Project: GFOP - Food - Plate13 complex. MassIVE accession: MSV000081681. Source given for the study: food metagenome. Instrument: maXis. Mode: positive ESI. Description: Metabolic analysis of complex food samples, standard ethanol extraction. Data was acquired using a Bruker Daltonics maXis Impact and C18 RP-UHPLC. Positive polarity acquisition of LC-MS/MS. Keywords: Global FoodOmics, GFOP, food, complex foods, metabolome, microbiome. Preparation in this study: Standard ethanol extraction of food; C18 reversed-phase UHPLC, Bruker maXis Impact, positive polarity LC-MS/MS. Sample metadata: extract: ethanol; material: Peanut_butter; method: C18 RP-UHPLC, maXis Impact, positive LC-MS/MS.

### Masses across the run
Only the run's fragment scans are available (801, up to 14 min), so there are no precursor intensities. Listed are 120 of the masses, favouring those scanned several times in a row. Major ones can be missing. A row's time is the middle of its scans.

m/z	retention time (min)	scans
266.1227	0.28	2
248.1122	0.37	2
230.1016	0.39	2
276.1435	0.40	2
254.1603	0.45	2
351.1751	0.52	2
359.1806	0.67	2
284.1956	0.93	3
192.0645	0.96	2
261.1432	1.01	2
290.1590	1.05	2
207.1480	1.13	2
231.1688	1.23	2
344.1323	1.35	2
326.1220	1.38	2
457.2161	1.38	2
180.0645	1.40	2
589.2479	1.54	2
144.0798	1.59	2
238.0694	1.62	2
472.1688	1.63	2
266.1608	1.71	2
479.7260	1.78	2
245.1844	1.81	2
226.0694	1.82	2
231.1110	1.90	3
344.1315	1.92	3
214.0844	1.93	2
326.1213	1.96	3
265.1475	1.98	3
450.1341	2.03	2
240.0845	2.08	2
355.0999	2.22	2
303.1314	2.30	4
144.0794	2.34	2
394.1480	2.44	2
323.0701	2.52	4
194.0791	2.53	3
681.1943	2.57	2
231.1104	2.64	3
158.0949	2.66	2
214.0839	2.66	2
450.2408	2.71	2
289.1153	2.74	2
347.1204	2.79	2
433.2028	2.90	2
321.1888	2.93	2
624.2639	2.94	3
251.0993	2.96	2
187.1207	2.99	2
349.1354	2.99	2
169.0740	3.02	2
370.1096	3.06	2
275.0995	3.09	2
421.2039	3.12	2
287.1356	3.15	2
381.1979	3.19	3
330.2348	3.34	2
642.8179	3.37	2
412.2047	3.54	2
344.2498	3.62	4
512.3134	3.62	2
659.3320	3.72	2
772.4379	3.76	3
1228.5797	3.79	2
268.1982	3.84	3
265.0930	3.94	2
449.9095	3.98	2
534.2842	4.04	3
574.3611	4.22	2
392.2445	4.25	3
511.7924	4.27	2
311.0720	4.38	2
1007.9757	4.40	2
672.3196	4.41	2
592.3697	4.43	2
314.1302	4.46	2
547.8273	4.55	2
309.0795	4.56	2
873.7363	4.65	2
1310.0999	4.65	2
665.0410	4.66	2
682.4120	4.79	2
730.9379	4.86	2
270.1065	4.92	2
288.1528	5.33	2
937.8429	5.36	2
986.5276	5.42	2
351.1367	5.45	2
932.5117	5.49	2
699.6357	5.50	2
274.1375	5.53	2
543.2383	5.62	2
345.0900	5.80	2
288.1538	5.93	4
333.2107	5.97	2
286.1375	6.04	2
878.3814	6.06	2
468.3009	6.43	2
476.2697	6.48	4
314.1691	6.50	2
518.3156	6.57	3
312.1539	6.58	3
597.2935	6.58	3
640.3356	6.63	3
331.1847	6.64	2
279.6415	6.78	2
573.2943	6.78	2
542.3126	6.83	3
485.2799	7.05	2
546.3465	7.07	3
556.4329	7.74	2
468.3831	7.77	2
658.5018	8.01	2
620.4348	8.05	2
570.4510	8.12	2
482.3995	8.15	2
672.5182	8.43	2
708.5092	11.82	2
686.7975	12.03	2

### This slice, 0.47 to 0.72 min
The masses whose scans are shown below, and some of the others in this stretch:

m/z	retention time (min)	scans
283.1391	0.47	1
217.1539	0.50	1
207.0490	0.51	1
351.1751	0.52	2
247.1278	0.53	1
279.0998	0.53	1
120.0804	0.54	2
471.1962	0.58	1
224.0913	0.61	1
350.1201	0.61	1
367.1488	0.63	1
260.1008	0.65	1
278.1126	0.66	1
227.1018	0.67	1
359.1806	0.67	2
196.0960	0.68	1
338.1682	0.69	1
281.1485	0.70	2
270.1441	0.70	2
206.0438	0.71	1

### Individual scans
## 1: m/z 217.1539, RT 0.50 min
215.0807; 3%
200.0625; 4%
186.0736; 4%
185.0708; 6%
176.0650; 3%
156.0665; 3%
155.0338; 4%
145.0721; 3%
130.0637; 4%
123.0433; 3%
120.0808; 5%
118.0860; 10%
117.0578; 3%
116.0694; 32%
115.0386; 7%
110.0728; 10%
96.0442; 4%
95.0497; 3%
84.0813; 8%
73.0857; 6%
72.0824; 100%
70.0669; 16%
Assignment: Fragments with one fitting formula: 118.0860 C5H12NO2+, 116.0694 C5H10NO2+, 84.0813 C5H10N+. No confident formula. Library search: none.

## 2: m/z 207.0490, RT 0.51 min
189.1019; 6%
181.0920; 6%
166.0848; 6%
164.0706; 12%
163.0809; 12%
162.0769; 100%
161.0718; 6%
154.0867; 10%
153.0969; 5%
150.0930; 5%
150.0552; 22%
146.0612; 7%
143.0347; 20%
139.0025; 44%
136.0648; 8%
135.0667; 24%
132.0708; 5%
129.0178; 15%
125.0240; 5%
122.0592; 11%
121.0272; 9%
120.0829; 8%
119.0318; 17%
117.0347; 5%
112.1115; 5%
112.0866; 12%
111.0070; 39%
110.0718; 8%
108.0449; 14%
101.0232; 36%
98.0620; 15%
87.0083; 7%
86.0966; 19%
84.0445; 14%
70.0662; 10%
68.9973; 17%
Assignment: Precursor loses CH2O2 + H2O to 143.0347. Fragments with one fitting formula: 87.0083 C3H3O3+, 84.0445 C4H6NO+. No confident formula. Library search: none.

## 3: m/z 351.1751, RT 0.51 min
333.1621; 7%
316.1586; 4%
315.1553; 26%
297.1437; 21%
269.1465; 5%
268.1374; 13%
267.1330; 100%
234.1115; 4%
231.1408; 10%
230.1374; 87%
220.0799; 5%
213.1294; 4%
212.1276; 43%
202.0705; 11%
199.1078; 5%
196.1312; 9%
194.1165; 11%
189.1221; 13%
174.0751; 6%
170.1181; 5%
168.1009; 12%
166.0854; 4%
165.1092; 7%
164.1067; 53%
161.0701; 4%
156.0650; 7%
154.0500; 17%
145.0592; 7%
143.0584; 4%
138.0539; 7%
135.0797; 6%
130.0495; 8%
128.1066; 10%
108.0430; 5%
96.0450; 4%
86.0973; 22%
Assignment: C14H27N2O8+; most likely C14H26N2O8 as [M+H]+. No structure assigned. Estimated probability 0.99.
Fragment ions:
- m/z 333.1621 C14H25N2O7+
- m/z 315.1553 C14H23N2O6+
- m/z 297.1437 C14H21N2O5+
- m/z 269.1465 C13H21N2O4+
- m/z 267.1330 C13H19N2O4+
- m/z 234.1115 C13H16NO3+
- m/z 230.1374 C11H20NO4+
- m/z 220.0799 C8H14NO6+
- m/z 212.1276 C11H18NO3+
- m/z 202.0705 C8H12NO5+
- m/z 199.1078 C9H15N2O3+
- m/z 196.1312 C11H18NO2+
- m/z 194.1165 C11H16NO2+
- m/z 189.1221 C8H17N2O3+
- m/z 174.0751 C7H12NO4+
- m/z 170.1181 C9H16NO2+
- m/z 168.1009 C9H14NO2+
- m/z 164.1067 C10H14NO+
- m/z 161.0701 C9H9N2O+
- m/z 156.0650 C7H10NO3+
- m/z 154.0500 C7H8NO3+
- m/z 145.0592 C5H9N2O3+
- m/z 143.0584 C9H7N2+
- m/z 138.0539 C7H8NO2+
- m/z 135.0797 C9H11O+
- m/z 130.0495 C5H8NO3+
- m/z 128.1066 C7H14NO+
- m/z 108.0430 C6H6NO+
- m/z 96.0450 C5H6NO+
- m/z 86.0973 C5H12N+
Possible structures for C14H26N2O8 [M+H]+ (probability):
- CC(C)CC(NCC(=O)C(O)C(O)C(O)CO)C(=O)NCC(=O)O (in silico) 0.10
- CCC(C)C(NCC(=O)C(O)C(O)C(O)CO)C(=O)NCC(=O)O (in silico) 0.04
- none of these 0.86

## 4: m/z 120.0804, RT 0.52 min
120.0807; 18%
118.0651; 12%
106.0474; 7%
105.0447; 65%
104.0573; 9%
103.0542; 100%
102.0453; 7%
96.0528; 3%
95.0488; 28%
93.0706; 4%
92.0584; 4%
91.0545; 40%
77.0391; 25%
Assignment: The ion is C8H10N+. Possibly formed in the source. Estimated probability 1.00.
Fragment ions:
- m/z 120.0807 C8H10N+ (precursor)
- m/z 103.0542 C8H7+
- m/z 91.0545 C7H7+
- m/z 77.0391 C6H5+

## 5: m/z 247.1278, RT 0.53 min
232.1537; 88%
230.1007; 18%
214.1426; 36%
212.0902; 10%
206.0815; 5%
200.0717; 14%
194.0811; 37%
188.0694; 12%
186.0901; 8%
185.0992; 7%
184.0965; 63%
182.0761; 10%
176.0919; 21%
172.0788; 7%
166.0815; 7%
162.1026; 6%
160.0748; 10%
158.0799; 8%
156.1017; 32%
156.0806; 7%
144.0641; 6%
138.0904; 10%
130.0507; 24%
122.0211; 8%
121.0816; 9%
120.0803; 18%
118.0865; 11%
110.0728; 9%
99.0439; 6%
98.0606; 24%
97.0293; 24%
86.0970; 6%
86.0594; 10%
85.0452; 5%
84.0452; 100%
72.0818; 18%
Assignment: C10H19N2O5+; most likely C10H18N2O5 as [M+H]+. No structure assigned. Estimated probability 0.72. Class: Carboxylic acids and derivatives.
Fragment ions:
- m/z 230.1007 C10H16NO5+
- m/z 212.0902 C10H14NO4+
- m/z 194.0811 C10H12NO3+
- m/z 184.0965 C9H14NO3+
- m/z 176.0919 C7H14NO4+
- m/z 158.0799 C7H12NO3+
- m/z 156.1017 C8H14NO2+
- m/z 144.0641 C6H10NO3+
- m/z 138.0904 C8H12NO+
- m/z 130.0507 C5H8NO3+
- m/z 120.0803 C8H10N+
- m/z 118.0865 C5H12NO2+
- m/z 99.0439 C5H7O2+
- m/z 98.0606 C5H8NO+
- m/z 97.0293 C5H5O2+
- m/z 86.0970 C5H12N+
- m/z 86.0594 C4H8NO+
- m/z 84.0452 C4H6NO+
- m/z 72.0818 C4H10N+
Possible structures for C10H18N2O5 [M+H]+ (probability):
- gamma-glutamylvaline, CC(C)C(NC(=O)CCC(N)C(=O)O)C(=O)O 0.39
- 2-amino-5-[[(1S)-1-carboxybutyl]amino]-5-oxopentanoic acid, CCCC(NC(=O)CCC(N)C(=O)O)C(=O)O 0.13
- none of these 0.48

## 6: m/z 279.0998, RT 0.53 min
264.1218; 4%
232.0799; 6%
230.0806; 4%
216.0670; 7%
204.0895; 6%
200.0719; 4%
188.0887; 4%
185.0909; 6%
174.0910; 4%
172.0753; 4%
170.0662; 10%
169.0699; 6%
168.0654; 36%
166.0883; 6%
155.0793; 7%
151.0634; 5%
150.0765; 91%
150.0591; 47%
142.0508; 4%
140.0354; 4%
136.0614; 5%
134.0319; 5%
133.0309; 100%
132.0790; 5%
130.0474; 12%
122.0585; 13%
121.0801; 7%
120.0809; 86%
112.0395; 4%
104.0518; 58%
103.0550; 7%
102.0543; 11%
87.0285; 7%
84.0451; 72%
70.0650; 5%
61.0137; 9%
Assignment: [M+H]+ of C10H18N2O5S, probably gamma-Glutamylmethionine, CSCCC(NC(=O)CCC(N)C(=O)O)C(=O)O. Estimated probability 0.75. Class: Carboxylic acids and derivatives.
Fragment ions:
- m/z 216.0670 C9H14NO3S+
- m/z 188.0887 C8H14NO4+
- m/z 185.0909 C8H13N2O3+
- m/z 168.0654 C8H10NO3+
- m/z 166.0883 C6H16NO2S+
- m/z 155.0793 C7H11N2O2+
- m/z 150.0765 C5H12NO4+
- m/z 150.0591 C5H12NO2S+
- m/z 142.0508 C6H8NO3+
- m/z 140.0354 C3H10NO3S+
- m/z 136.0614 C4H10NO4+
- m/z 133.0309 C5H9O2S+
- m/z 132.0790 C9H10N+
- m/z 130.0474 C5H8NO3+
- m/z 122.0585 C7H8NO+
- m/z 121.0801 C4H13N2S+
- m/z 120.0809 C8H10N+
- m/z 112.0395 C5H6NO2+
- m/z 104.0518 C4H10NS+
- m/z 103.0550 C8H7+
- m/z 102.0543 C4H8NO2+
- m/z 84.0451 C4H6NO+
- m/z 70.0650 C4H8N+
Possible structures for C10H18N2O5S [M+H]+ (probability):
- gamma-Glutamylmethionine, CSCCC(NC(=O)CCC(N)C(=O)O)C(=O)O 0.75
- none of these 0.25

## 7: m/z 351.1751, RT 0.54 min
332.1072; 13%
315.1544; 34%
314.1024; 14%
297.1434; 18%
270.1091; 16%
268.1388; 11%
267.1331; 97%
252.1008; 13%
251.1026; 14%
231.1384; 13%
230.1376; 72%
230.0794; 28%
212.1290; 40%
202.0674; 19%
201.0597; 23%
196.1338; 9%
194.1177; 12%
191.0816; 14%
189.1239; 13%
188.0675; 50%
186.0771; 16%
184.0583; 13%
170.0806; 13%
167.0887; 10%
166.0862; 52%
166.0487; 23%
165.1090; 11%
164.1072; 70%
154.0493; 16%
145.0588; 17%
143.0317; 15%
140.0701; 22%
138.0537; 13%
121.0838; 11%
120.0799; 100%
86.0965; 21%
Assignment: Best ion formula, uncertain: C14H27N2O8+. Estimated probability 0.54.
Fragment ions:
- m/z 315.1544 C14H23N2O6+
- m/z 297.1434 C14H21N2O5+
- m/z 267.1331 C13H19N2O4+
- m/z 251.1026 C12H15N2O4+
- m/z 230.1376 C11H20NO4+
- m/z 212.1290 C11H18NO3+
- m/z 201.0597 C5H13O8+
- m/z 196.1338 C11H18NO2+
- m/z 194.1177 C11H16NO2+
- m/z 191.0816 C10H11N2O2+
- m/z 189.1239 C8H17N2O3+
- m/z 184.0583 C8H10NO4+
- m/z 170.0806 C8H12NO3+
- m/z 166.0862 C9H12NO2+
- m/z 166.0487 C8H8NO3+
- m/z 164.1072 C10H14NO+
- m/z 154.0493 C7H8NO3+
- m/z 145.0588 C5H9N2O3+
- m/z 143.0317 C6H7O4+
- m/z 140.0701 C7H10NO2+
- m/z 138.0537 C7H8NO2+
- m/z 120.0799 C8H10N+
- m/z 86.0965 C5H12N+

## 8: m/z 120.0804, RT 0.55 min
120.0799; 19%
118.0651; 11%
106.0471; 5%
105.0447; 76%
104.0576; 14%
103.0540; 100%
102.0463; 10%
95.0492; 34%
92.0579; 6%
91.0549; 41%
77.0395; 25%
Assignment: The ion is C8H10N+. Possibly formed in the source. Estimated probability 1.00.
Fragment ions:
- m/z 120.0799 C8H10N+ (precursor)
- m/z 103.0540 C8H7+
- m/z 91.0549 C7H7+
- m/z 77.0395 C6H5+

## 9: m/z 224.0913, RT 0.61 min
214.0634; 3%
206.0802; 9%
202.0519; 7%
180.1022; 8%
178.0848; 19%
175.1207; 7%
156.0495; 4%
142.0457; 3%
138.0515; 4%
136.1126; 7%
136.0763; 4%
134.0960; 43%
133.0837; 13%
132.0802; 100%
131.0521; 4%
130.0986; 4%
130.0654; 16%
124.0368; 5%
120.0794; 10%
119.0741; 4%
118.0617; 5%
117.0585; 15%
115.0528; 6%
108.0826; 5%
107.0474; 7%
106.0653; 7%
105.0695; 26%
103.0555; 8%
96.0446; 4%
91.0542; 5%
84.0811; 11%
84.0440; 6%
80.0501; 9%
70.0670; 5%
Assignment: Tentatively 2-(carboxymethylamino)-3-phenylpropanoic acid, O=C(O)CNC(Cc1ccccc1)C(=O)O (C11H13NO4, [M+H]+). Estimated probability 0.56.
Fragment ions:
- m/z 206.0802 C11H12NO3+
- m/z 180.1022 C10H14NO2+
- m/z 178.0848 C10H12NO2+
- m/z 136.1126 C9H14N+
- m/z 134.0960 C9H12N+
- m/z 132.0802 C9H10N+
- m/z 130.0654 C9H8N+
- m/z 120.0794 C8H10N+
- m/z 115.0528 C9H7+
- m/z 107.0474 C7H7O+
- m/z 106.0653 C7H8N+
- m/z 105.0695 C8H9+
- m/z 91.0542 C7H7+
- m/z 84.0811 C5H10N+
- m/z 84.0440 C4H6NO+
- m/z 80.0501 C5H6N+
Possible structures for C11H13NO4 [M+H]+ (probability):
- 2-(carboxymethylamino)-3-phenylpropanoic acid, O=C(O)CNC(Cc1ccccc1)C(=O)O 0.56
- none of these 0.44

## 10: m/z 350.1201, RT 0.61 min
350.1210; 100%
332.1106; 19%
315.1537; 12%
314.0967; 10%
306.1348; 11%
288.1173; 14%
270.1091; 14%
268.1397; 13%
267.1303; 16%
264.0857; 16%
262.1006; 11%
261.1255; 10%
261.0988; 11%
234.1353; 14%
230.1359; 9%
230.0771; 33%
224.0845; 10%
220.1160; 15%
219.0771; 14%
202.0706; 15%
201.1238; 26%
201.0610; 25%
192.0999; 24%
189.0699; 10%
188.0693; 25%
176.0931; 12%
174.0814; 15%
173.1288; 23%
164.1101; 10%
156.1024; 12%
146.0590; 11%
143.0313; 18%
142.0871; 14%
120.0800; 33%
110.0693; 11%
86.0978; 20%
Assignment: The ion is C17H20NO7+. Another ion of the same compound would help confirm this. Estimated probability 0.92.
Fragment ions:
- m/z 350.1210 C17H20NO7+ (precursor)
- m/z 332.1106 C17H18NO6+
- m/z 306.1348 C16H20NO5+
- m/z 270.1091 C16H16NO3+
- m/z 264.0857 C13H14NO5+
- m/z 219.0771 C16H11O+
- m/z 202.0706 C8H12NO5+
- m/z 192.0999 C11H14NO2+
- m/z 188.0693 C11H10NO2+
- m/z 156.1024 C8H14NO2+
- m/z 146.0590 C9H8NO+
- m/z 143.0313 C6H7O4+
- m/z 142.0871 C7H12NO2+
- m/z 120.0800 C8H10N+
- m/z 86.0978 C5H12N+

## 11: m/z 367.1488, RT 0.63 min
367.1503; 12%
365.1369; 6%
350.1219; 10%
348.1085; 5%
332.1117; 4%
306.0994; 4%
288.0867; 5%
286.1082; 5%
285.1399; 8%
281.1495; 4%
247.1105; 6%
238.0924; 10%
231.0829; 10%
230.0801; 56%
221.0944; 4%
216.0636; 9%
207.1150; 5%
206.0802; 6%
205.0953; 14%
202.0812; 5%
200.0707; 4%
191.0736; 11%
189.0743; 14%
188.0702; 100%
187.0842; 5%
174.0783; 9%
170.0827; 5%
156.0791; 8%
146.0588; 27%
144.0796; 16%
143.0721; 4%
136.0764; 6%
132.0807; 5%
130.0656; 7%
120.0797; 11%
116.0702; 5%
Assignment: C17H23N2O7+; most likely C17H22N2O7 as [M+H]+. No structure assigned. Estimated probability 0.94.
Fragment ions:
- m/z 367.1503 C17H23N2O7+ (precursor)
- m/z 350.1219 C17H20NO7+
- m/z 332.1117 C17H18NO6+
- m/z 288.0867 C15H14NO5+
- m/z 286.1082 C16H16NO4+
- m/z 285.1399 C13H21N2O5+
- m/z 281.1495 C14H21N2O4+
- m/z 238.0924 C8H16NO7+
- m/z 230.0801 C13H12NO3+
- m/z 221.0944 C16H13O+
- m/z 216.0636 C12H10NO3+
- m/z 207.1150 C16H15+
- m/z 206.0802 C11H12NO3+
- m/z 205.0953 C11H13N2O2+
- m/z 200.0707 C12H10NO2+
- m/z 188.0702 C11H10NO2+
- m/z 187.0842 C11H11N2O+
- m/z 156.0791 C11H10N+
- m/z 146.0588 C9H8NO+
- m/z 144.0796 C10H10N+
- m/z 136.0764 C8H10NO+
- m/z 132.0807 C9H10N+
- m/z 130.0656 C9H8N+
- m/z 120.0797 C8H10N+
- m/z 116.0702 C5H10NO2+
Possible structures for C17H22N2O7 [M+H]+ (probability):
- Tryptophan 2-C-mannoside, NC(Cc1c(C2OC(CO)C(O)C(O)C2O)[nH]c2ccccc12)C(=O)O 0.29
- 1-beta-D-Glucopyranosyl-L-tryptophan, NC(Cc1cn(C2OC(CO)C(O)C(O)C2O)c2ccccc12)C(=O)O 0.09
- NC(Cc1c[nH]c2ccccc12)C(=O)OC1C(O)OC(CO)C(O)C1O 0.04
- none of these 0.58

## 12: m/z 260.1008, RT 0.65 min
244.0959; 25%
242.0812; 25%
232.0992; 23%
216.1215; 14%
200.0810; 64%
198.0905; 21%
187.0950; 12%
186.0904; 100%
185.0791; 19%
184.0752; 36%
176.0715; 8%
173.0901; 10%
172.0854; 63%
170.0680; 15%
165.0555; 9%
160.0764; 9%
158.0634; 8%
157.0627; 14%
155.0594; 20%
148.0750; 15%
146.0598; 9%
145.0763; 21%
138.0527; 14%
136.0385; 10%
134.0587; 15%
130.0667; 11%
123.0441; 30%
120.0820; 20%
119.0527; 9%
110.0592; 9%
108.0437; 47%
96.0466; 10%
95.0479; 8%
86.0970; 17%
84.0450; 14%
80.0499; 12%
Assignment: Precursor loses C2H4O2 to 200.0810. Formula candidates: C13H14N3O3+ 0.71. If right, neutral C13H13N3O3, [M+H]+. Under C13H14N3O3+: fragment formulas: 200.0810 C11H10N3O+, 186.0904 C12H12NO+, 184.0752 C12H10NO+, 176.0715 C10H10NO2+, 172.0854 C10H10N3+, 165.0555 C9H9O3+, 160.0764 C10H10NO+, 155.0594 C10H7N2+, 148.0750 C9H10NO+, 146.0598 C9H8NO+, 145.0763 C9H9N2+, 138.0527 C7H8NO2+, 136.0385 C7H6NO2+, 134.0587 C8H8NO+, 123.0441 C7H7O2+, 120.0820 C8H10N+, 110.0592 C6H8NO+, 108.0437 C6H6NO+, 95.0479 C6H7O+, 84.0450 C4H6NO+, 80.0499 C5H6N+. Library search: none.

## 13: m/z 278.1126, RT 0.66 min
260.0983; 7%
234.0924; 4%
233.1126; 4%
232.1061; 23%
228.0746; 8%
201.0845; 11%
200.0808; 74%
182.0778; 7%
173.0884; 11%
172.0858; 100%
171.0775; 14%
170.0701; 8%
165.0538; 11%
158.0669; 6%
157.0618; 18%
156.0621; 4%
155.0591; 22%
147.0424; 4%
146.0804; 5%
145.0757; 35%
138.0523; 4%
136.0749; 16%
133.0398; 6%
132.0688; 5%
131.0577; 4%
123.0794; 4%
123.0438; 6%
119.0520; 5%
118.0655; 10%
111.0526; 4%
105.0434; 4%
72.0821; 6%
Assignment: C13H16N3O4+; most likely C13H15N3O4 as [M+H]+. No structure assigned. Estimated probability 0.76.
Fragment ions:
- m/z 232.1061 C12H14N3O2+
- m/z 228.0746 C12H10N3O2+
- m/z 200.0808 C11H10N3O+
- m/z 172.0858 C10H10N3+
- m/z 170.0701 C10H8N3+
- m/z 165.0538 C9H9O3+
- m/z 155.0591 C10H7N2+
- m/z 147.0424 C9H7O2+
- m/z 145.0757 C9H9N2+
- m/z 136.0749 C8H10NO+
- m/z 133.0398 C7H5N2O+
- m/z 123.0438 C7H7O2+
- m/z 118.0655 C8H8N+
- m/z 72.0821 C4H10N+

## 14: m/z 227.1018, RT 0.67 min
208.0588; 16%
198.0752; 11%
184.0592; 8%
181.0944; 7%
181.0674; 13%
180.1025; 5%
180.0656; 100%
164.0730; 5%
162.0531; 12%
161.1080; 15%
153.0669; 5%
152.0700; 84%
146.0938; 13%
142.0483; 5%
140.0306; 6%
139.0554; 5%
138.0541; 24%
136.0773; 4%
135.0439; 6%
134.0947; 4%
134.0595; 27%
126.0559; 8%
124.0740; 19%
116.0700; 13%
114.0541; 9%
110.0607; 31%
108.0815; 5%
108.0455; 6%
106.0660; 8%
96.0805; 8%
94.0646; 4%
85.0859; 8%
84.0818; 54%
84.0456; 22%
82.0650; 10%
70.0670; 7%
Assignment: C10H15N2O4+; most likely C10H14N2O4 as [M+H]+. No structure assigned. Estimated probability 0.82.
Fragment ions:
- m/z 198.0752 C9H12NO4+
- m/z 184.0592 C8H10NO4+
- m/z 181.0944 C9H13N2O2+
- m/z 180.0656 C9H10NO3+
- m/z 162.0531 C9H8NO2+
- m/z 152.0700 C8H10NO2+
- m/z 142.0483 C6H8NO3+
- m/z 138.0541 C7H8NO2+
- m/z 135.0439 C8H7O2+
- m/z 134.0947 C9H12N+
- m/z 134.0595 C8H8NO+
- m/z 126.0559 C6H8NO2+
- m/z 124.0740 C7H10NO+
- m/z 116.0700 C5H10NO2+
- m/z 114.0541 C5H8NO2+
- m/z 110.0607 C6H8NO+
- m/z 108.0815 C7H10N+
- m/z 108.0455 C6H6NO+
- m/z 106.0660 C7H8N+
- m/z 96.0805 C6H10N+
- m/z 94.0646 C6H8N+
- m/z 84.0818 C5H10N+
- m/z 84.0456 C4H6NO+
- m/z 82.0650 C5H8N+
Possible structures for C10H14N2O4 [M+H]+ (probability):
- PyroGlu-Pro, O=C1CCC(C(=O)N2CCCC2C(=O)O)N1 0.25
- none of these 0.75

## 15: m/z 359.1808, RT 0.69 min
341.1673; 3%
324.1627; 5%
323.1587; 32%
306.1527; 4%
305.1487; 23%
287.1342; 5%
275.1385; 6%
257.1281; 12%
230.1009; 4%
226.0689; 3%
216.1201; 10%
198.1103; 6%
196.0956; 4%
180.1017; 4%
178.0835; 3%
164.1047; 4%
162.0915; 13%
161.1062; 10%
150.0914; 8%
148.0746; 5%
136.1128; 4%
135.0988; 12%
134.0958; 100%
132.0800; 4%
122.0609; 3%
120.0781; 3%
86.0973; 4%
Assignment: C16H27N2O7+; most likely C16H26N2O7 as [M+H]+. No structure assigned. Estimated probability 0.82.
Fragment ions:
- m/z 323.1587 C16H23N2O5+
- m/z 305.1487 C16H21N2O4+
- m/z 275.1385 C15H19N2O3+
- m/z 257.1281 C15H17N2O2+
- m/z 216.1201 C10H18NO4+
- m/z 198.1103 C10H16NO3+
- m/z 162.0915 C10H12NO+
- m/z 161.1062 C10H13N2+
- m/z 150.0914 C9H12NO+
- m/z 148.0746 C9H10NO+
- m/z 136.1128 C9H14N+
- m/z 134.0958 C9H12N+
Possible structures for C16H26N2O7 [M+H]+ (probability):
- O=Cc1ccc(CO)n1CCCCNCC(=O)C(O)C(O)C(O)CO (in silico) 0.15
- none of these 0.85

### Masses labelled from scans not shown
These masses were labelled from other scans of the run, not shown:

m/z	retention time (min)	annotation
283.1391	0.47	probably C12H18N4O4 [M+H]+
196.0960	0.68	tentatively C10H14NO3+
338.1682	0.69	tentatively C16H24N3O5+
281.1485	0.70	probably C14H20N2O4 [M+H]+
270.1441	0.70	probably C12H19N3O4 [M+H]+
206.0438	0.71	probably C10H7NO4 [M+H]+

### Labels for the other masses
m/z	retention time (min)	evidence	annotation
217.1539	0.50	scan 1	unlabelled
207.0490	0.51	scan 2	unlabelled
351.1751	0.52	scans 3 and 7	probably C14H26N2O8 [M+H]+
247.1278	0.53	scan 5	probably C10H18N2O5 [M+H]+
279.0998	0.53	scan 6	likely gamma-Glutamylmethionine, C10H18N2O5S [M+H]+
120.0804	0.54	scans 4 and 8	C8H10N+
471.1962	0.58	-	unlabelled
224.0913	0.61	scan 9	tentatively 2-(carboxymethylamino)-3-phenylpropanoic acid, C11H13NO4 [M+H]+
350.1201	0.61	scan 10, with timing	probably [M+H-NH3]+ of the molecule that gives 367.1488 (C17H22N2O7)
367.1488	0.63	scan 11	probably C17H22N2O7 [M+H]+
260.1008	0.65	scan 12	unlabelled
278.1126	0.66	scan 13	probably C13H15N3O4 [M+H]+
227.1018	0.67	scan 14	probably C10H14N2O4 [M+H]+
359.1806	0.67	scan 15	probably C16H26N2O7 [M+H]+

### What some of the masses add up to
- At 0.63 min, 2 masses probably come from one molecule, C17H22N2O7: 367.1488 [M+H]+ and 350.1201 [M+H-NH3]+.